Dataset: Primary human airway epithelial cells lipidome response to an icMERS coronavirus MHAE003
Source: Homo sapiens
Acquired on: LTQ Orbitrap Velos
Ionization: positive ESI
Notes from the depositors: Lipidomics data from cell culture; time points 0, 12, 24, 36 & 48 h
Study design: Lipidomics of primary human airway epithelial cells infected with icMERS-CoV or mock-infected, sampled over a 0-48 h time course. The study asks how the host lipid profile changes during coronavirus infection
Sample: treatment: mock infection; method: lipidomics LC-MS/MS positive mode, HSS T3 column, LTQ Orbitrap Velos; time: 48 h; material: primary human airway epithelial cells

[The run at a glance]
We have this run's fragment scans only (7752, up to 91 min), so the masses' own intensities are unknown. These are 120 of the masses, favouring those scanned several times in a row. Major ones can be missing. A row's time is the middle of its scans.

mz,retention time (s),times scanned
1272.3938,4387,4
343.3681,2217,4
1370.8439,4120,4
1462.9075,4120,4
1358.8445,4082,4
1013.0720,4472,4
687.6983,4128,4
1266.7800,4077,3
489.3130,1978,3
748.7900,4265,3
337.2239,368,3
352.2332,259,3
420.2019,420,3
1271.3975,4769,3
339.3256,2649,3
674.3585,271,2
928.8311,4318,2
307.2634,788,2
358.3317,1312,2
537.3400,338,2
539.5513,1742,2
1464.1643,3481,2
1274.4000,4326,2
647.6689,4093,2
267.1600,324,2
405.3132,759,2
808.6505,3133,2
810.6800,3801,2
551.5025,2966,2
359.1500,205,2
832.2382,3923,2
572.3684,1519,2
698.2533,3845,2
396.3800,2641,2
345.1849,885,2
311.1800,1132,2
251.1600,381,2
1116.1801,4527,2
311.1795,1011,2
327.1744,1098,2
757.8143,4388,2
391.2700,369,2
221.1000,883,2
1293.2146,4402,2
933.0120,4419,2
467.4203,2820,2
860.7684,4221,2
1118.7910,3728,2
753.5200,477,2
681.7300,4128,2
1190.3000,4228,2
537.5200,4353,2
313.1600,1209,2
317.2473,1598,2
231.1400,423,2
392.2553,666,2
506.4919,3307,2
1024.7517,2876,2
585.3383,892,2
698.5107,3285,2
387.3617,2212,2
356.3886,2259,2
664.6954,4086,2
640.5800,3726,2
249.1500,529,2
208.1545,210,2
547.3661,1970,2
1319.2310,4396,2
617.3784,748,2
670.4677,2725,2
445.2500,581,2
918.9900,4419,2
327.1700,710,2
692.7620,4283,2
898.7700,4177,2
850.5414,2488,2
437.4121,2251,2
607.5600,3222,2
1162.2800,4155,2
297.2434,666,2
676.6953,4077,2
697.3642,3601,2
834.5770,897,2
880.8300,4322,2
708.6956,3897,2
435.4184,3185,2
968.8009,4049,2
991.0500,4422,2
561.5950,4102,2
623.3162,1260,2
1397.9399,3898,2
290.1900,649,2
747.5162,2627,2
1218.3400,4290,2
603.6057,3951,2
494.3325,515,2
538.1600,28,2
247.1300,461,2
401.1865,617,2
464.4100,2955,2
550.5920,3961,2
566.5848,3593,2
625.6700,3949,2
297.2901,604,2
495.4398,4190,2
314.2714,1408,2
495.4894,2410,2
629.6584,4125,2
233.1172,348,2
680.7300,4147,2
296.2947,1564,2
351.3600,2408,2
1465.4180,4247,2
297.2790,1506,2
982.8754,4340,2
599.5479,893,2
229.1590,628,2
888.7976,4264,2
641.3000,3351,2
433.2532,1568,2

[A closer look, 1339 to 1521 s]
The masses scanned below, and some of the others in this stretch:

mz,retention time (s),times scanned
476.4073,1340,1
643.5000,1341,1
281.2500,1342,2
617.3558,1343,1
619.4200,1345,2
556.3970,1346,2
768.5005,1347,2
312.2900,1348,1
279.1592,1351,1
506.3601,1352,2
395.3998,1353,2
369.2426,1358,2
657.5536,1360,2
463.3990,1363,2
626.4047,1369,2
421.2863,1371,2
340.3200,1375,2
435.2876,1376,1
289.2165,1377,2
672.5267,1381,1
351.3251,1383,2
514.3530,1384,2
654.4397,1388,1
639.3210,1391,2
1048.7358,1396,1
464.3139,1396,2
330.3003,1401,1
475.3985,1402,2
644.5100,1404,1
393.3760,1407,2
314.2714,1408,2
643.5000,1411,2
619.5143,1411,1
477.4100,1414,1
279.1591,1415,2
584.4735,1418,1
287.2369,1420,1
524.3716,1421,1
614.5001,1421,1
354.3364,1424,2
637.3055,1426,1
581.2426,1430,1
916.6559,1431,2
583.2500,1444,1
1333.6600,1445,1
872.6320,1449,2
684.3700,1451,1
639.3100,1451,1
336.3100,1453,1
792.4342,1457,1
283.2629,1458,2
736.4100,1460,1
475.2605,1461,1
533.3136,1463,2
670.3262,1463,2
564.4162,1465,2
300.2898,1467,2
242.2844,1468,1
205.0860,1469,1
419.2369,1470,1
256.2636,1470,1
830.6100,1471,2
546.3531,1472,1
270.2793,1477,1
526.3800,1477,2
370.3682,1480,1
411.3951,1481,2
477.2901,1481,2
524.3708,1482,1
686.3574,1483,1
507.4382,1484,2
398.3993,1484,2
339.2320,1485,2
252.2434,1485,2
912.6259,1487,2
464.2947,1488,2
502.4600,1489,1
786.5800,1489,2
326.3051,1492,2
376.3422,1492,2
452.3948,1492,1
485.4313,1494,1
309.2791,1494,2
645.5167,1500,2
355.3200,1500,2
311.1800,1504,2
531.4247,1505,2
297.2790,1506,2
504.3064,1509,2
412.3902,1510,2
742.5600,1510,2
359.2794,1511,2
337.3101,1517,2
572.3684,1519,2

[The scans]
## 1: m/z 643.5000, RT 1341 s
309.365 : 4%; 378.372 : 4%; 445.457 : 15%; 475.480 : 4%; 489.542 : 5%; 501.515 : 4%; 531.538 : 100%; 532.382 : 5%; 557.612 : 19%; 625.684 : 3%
Likely inorganic or metal-containing ion. This scan alone may not settle the call.

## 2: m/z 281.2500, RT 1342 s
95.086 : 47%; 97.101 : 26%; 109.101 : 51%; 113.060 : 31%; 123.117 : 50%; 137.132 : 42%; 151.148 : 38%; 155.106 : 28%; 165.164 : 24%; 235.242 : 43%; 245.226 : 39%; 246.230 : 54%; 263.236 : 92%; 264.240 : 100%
No annotation.

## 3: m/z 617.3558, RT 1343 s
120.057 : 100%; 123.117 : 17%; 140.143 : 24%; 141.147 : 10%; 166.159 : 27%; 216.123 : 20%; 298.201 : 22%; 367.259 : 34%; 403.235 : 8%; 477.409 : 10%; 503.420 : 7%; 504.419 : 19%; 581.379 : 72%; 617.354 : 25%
Precursor loses HCl to 581.379. Low-mass fragments fit 166.159 C11H20N+, 140.143 C9H18N+, 123.117 C9H15+.

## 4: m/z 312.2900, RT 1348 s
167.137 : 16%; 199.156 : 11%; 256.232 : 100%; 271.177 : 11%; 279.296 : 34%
C19H38NO2+; most likely C19H37NO2 as [M+H]+. No structure assigned. Much of the strong signal is not assigned to this ion.

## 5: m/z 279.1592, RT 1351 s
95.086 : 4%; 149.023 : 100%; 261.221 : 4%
Tentatively Dibutyl phthalate, CCCCOC(=O)c1ccccc1C(=O)OCCCC or a related isomer (C16H22O4, [M+H]+). Class: Benzene and substituted derivatives.
Peaks: 149.023 = C8H5O3+

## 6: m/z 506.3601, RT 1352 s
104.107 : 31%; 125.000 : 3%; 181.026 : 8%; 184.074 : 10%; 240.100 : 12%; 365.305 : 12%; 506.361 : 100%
C26H53NO6P+; most likely C26H52NO6P as [M+H]+. No structure assigned. Class: Glycerophospholipids.
Peaks: 506.361 = C26H53NO6P+ (precursor); 365.305 = C23H41O3+; 240.100 = C8H19NO5P+; 184.074 = C5H15NO4P+; 181.026 = C5H10O5P+; 125.000 = C2H6O4P+; 104.107 = C5H14NO+

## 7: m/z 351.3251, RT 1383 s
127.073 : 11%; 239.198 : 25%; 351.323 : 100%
C19H39N6+; most likely C19H38N6 as [M+H]+. No structure assigned.
Candidates for C19H38N6 [M+H]+, with the chance of each: CC(C)(C)CC(C)(C)Nc1nc(N)nc(NC(C)(C)CC(C)(C)C)n1 (in silico) (0.18); not listed (0.82)
Peaks: 351.323 = C19H39N6+ (precursor); 239.198 = C11H23N6+

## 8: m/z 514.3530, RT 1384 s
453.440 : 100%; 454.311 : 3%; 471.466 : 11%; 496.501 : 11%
Best ion formula, uncertain: C24H53NO8P+. This scan alone may not settle the call. Much of the strong signal is not assigned to this ion.

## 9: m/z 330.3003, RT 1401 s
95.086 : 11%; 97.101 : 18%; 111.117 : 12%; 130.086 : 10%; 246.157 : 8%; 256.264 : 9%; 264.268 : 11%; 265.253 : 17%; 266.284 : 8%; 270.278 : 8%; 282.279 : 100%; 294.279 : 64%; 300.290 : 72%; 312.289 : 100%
C19H40NO3+; most likely C19H39NO3 as [M+H]+. No structure assigned.
Peaks: 312.289 = C19H38NO2+; 300.290 = C18H38NO2+; 294.279 = C19H36NO+; 282.279 = C18H36NO+; 270.278 = C17H36NO+; 266.284 = C18H36N+; 265.253 = C18H33O+; 264.268 = C18H34N+; 256.264 = C16H34NO+; 130.086 = C6H12NO2+; 111.117 = C8H15+; 97.101 = C7H13+; 95.086 = C7H11+

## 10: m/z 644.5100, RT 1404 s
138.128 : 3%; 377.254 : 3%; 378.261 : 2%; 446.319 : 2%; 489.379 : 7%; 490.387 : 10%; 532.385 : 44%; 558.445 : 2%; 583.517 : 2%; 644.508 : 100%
Low-mass fragments fit 138.128 C9H16N+. Formula candidates: C36H70NO8+ 0.37.

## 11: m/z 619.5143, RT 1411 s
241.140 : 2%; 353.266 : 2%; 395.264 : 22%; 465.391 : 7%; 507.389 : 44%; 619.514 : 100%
Likely inorganic or metal-containing ion. This scan alone may not settle the call.

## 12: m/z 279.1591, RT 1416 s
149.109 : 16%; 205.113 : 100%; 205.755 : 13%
Ion formula C16H23O4+; adduct and structure open. This scan alone may not settle the call. Much of the strong signal is not assigned to this ion.

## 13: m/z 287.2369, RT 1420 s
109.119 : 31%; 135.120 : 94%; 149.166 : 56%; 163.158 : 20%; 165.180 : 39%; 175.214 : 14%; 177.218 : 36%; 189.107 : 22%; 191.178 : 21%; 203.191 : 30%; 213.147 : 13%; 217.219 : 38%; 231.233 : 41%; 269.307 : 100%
Ion formula C20H31O+; adduct and structure open. This scan alone may not settle the call. Much of the strong signal is not assigned to this ion.

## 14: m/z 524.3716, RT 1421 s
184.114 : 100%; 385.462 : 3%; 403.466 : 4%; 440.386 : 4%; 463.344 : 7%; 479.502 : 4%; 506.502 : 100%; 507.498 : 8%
Best ion formula, uncertain: C26H55NO7P+. This scan alone may not settle the call. Much of the strong signal is not assigned to this ion.

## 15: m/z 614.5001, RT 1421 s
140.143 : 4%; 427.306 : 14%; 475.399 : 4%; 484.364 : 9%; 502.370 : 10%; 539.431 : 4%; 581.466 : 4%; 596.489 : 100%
Formula only (level 4): C35H67NO7, [M+H]+.
Peaks: 596.489 = C35H66NO6+; 484.364 = C27H50NO6+; 427.306 = C24H43O6+; 140.143 = C9H18N+

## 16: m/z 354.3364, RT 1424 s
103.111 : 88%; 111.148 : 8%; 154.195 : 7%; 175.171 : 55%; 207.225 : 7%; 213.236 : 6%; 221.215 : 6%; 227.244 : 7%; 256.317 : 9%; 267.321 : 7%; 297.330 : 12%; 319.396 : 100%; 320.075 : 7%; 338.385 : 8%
Best ion formula, uncertain: C22H44NO2+. This scan alone may not settle the call. Much of the strong signal is not assigned to this ion.

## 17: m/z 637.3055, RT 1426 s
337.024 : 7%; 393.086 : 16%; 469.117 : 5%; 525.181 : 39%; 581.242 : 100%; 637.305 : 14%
Best ion formula, uncertain: C33H51O8P2+. Another ion of the same compound would help confirm this.
Peaks: 637.305 = C33H51O8P2+ (precursor); 581.242 = C29H43O8P2+; 525.181 = C25H35O8P2+; 469.117 = C21H27O8P2+; 393.086 = C15H23O8P2+

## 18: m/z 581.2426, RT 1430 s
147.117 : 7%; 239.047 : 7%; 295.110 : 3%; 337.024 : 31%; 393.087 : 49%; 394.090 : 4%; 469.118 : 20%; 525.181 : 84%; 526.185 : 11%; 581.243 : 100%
Precursor loses C4H8 to 525.181. Low-mass fragments fit 147.117 C11H15+.

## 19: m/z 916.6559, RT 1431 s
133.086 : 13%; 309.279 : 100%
Likely CCCCCCCCC=CCCCCCCCC(=O)OCCOCCOCCOCCOCCOCCOCCOCCOCCOCCOCCOCCOCCOCCO or a close isomer (C46H90O16, [M+NH4]+). This scan alone may not settle the call.
Peaks: 309.279 = C20H37O2+; 133.086 = C6H13O3+

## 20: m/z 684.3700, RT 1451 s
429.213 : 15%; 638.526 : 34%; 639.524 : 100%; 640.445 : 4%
Likely siloxane background ion. This scan alone may not settle the call.

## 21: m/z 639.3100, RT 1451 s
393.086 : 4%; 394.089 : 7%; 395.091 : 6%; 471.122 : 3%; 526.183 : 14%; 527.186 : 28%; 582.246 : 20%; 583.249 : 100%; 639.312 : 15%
Precursor loses C4H8 to 583.249.

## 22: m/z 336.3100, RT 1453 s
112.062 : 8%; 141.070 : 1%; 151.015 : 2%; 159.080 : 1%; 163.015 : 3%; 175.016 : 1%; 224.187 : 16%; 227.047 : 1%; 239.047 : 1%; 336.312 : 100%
[M+H]+ of C19H37N5; best candidate, uncertain: CC(C)(C)CC(C)(C)Nc1ncnc(NC(C)(C)CC(C)(C)C)n1. Class: Triazines.
Candidates for C19H37N5 [M+H]+, with the chance of each: CC(C)(C)CC(C)(C)Nc1ncnc(NC(C)(C)CC(C)(C)C)n1 (0.66); 2-N,4-N-bis(2-ethylhexyl)-1,3,5-triazine-2,4-diamine, CCCCC(CC)CNc1ncnc(NCC(CC)CCCC)n1 (0.06); CCC(C)(C)C(C)(C)Nc1ncnc(NC(C)(C)C(C)(C)CC)n1 (0.05); not listed (0.23)
Peaks: 336.312 = C19H38N5+ (precursor); 224.187 = C11H22N5+; 141.070 = C11H9+

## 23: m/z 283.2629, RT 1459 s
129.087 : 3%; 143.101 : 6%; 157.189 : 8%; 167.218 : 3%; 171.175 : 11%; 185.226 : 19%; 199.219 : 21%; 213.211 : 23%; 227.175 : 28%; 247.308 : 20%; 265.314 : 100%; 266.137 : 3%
Best ion formula, uncertain: C18H35O2+. Much of the strong signal is not assigned to this ion.

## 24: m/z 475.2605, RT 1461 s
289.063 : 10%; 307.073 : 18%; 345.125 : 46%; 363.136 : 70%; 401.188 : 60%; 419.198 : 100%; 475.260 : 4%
Precursor loses C4H8 to 419.198. Formula candidates: C27H40O5P+ 0.49; C26H39N2O4S+ 0.13; C29H35N2O4+ 0.10.

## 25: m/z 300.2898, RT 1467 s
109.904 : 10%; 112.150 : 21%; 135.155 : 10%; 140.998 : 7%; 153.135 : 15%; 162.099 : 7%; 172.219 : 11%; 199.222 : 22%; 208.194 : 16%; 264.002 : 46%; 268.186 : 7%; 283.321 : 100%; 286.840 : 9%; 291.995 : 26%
Ion formula C18H38NO2+; adduct and structure open. Much of the strong signal is not assigned to this ion.

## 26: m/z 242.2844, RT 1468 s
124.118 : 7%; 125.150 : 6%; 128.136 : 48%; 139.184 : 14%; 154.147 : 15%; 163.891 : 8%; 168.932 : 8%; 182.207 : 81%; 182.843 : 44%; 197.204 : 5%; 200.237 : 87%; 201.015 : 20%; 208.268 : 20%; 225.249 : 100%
Ion formula C16H36N+; adduct and structure open. Much of the strong signal is not assigned to this ion.

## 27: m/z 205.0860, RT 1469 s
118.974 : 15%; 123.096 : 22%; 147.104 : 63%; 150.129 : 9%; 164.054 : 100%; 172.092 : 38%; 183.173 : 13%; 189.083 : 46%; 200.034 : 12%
Ion formula C12H13O3+; adduct and structure open. This scan alone may not settle the call. Much of the strong signal is not assigned to this ion.

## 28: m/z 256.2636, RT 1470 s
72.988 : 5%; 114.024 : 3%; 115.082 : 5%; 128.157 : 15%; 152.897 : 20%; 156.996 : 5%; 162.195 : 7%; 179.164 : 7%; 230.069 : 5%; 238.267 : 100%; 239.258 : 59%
Best ion formula, uncertain: C16H34NO+. This scan alone may not settle the call. Much of the strong signal is not assigned to this ion.

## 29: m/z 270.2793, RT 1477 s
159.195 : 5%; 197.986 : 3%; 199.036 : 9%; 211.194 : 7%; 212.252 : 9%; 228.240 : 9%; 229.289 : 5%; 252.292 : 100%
Best ion formula, uncertain: C17H36NO+. This scan alone may not settle the call. Much of the strong signal is not assigned to this ion.

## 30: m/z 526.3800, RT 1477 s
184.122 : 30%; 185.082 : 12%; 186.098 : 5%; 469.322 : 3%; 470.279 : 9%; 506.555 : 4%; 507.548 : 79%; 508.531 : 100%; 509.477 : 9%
Best ion formula, uncertain: C26H55NO7P+. The selected precursor is its M+2 isotope peak.

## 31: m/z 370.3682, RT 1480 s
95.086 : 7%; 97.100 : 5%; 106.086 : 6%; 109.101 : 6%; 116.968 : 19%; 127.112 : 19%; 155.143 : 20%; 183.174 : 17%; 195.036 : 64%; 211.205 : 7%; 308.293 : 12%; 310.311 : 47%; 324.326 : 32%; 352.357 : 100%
Best ion formula, uncertain: C23H48NO2+.
Peaks: 352.357 = C23H46NO+; 324.326 = C21H42NO+; 310.311 = C20H40NO+; 308.293 = C20H38NO+; 211.205 = C14H27O+; 183.174 = C12H23O+; 155.143 = C10H19O+; 127.112 = C8H15O+; 109.101 = C8H13+; 106.086 = C4H12NO2+; 97.100 = C7H13+; 95.086 = C7H11+

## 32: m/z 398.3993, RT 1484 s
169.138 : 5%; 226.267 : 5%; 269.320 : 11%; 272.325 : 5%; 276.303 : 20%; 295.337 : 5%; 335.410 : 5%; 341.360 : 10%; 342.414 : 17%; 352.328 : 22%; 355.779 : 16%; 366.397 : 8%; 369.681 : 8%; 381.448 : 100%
Best ion formula, uncertain: C25H52NO2+. This scan alone may not settle the call. Much of the strong signal is not assigned to this ion.

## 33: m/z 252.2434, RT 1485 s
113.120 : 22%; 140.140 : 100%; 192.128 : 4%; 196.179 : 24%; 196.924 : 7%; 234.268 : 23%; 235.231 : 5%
Ion formula C15H30N3+; adduct and structure open. This scan alone may not settle the call. Much of the strong signal is not assigned to this ion.

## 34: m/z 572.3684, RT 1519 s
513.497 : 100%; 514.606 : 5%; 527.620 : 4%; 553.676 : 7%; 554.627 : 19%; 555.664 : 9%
Ion formula C28H56NNaO7P+; adduct and structure open. This scan alone may not settle the call. Much of the strong signal is not assigned to this ion.

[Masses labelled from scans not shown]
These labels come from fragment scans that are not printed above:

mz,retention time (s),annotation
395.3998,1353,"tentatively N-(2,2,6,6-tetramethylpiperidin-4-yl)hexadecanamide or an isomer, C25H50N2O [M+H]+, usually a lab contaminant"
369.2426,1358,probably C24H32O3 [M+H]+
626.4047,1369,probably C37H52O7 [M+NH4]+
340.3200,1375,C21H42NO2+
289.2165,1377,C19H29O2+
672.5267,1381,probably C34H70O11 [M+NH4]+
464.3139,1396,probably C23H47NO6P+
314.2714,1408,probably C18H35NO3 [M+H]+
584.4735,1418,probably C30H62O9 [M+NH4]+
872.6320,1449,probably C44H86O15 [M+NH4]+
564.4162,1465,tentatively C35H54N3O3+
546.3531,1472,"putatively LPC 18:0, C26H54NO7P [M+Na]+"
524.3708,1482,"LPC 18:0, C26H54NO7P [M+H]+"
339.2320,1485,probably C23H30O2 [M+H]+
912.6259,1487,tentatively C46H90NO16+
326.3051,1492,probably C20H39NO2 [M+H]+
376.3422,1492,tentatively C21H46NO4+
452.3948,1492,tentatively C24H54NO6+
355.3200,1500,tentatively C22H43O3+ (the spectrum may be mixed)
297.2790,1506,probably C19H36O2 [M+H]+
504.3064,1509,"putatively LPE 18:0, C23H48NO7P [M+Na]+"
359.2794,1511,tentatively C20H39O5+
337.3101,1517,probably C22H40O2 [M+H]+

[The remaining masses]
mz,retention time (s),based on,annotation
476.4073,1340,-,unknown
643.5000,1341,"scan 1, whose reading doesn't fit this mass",unknown
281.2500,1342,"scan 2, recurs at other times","unknown (perhaps background, or a peak's tail)"
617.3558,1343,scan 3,unknown
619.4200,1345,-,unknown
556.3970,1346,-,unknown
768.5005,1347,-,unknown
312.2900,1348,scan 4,probably C19H37NO2 [M+H]+ (the spectrum may be mixed)
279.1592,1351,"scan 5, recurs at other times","tentatively Dibutyl phthalate or an isomer, C16H22O4 [M+H]+, usually a lab contaminant (perhaps background, or a peak's tail)"
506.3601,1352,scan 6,probably C26H52NO6P [M+H]+
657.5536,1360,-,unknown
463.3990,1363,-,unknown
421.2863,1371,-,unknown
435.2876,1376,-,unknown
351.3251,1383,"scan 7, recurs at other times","probably C19H38N6 [M+H]+ (perhaps background, or a peak's tail)"
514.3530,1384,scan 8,tentatively C24H53NO8P+ (the spectrum may be mixed)
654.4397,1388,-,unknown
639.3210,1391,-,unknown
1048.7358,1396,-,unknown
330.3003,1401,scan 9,probably C19H39NO3 [M+H]+
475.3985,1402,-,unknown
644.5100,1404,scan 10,unknown
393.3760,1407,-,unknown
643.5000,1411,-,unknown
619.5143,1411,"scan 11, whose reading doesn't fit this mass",unknown
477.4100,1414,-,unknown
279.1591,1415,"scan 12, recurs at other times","probably C16H23O4+ (the spectrum may be mixed) (perhaps background, or a peak's tail)"
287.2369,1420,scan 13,probably C20H31O+ (the spectrum may be mixed)
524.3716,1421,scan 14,tentatively C26H55NO7P+ (the spectrum may be mixed)
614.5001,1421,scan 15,probably C35H67NO7 [M+H]+
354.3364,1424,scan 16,tentatively C22H44NO2+ (the spectrum may be mixed)
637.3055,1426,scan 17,tentatively C33H51O8P2+
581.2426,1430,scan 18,unknown
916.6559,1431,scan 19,"likely CCCCCCCCC=CCCCCCCCC(=O)OCCOCCOCCOCCOCCOCCOCCOCCOCCOCCOCCOCCOCCOCCO or an isomer, C46H90O16 [M+NH4]+, usually a lab contaminant"
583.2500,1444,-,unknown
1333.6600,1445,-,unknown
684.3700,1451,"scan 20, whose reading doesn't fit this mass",unknown
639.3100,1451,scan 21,unknown
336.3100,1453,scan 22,"tentatively CC(C)(C)CC(C)(C)Nc1ncnc(NC(C)(C)CC(C)(C)C)n1, C19H37N5 [M+H]+, usually a lab contaminant"
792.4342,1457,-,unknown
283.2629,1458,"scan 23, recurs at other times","tentatively C18H35O2+ (the spectrum may be mixed) (perhaps background, or a peak's tail)"
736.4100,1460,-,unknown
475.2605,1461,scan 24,unknown
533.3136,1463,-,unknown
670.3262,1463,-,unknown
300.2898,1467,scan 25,probably C18H38NO2+ (the spectrum may be mixed)
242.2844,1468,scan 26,probably C16H36N+ (the spectrum may be mixed)
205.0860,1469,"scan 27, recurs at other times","probably C12H13O3+ (the spectrum may be mixed) (perhaps background, or a peak's tail)"
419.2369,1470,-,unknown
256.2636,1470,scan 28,tentatively C16H34NO+ (the spectrum may be mixed)
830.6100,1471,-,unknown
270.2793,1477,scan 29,tentatively C17H36NO+ (the spectrum may be mixed)
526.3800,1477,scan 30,perhaps an isotope peak of C26H55NO7P+
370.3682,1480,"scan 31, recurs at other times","tentatively C23H48NO2+ (perhaps background, or a peak's tail)"
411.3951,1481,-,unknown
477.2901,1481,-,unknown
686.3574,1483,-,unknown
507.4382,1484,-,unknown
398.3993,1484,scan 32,tentatively C25H52NO2+ (the spectrum may be mixed)
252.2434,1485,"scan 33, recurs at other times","probably C15H30N3+ (the spectrum may be mixed) (perhaps background, or a peak's tail)"
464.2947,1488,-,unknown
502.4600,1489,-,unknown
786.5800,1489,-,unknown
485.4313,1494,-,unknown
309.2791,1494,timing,probably [M+H-NH3]+ of the molecule that gives 326.3051 (C20H39NO2)
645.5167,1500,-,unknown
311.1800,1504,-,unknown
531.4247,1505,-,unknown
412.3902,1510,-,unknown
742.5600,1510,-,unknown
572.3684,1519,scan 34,probably C28H56NNaO7P+ (the spectrum may be mixed)

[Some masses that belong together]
- At 1492 s, 2 masses probably come from one molecule, C20H39NO2: 326.3051 [M+H]+ and 309.2791 [M+H-NH3]+.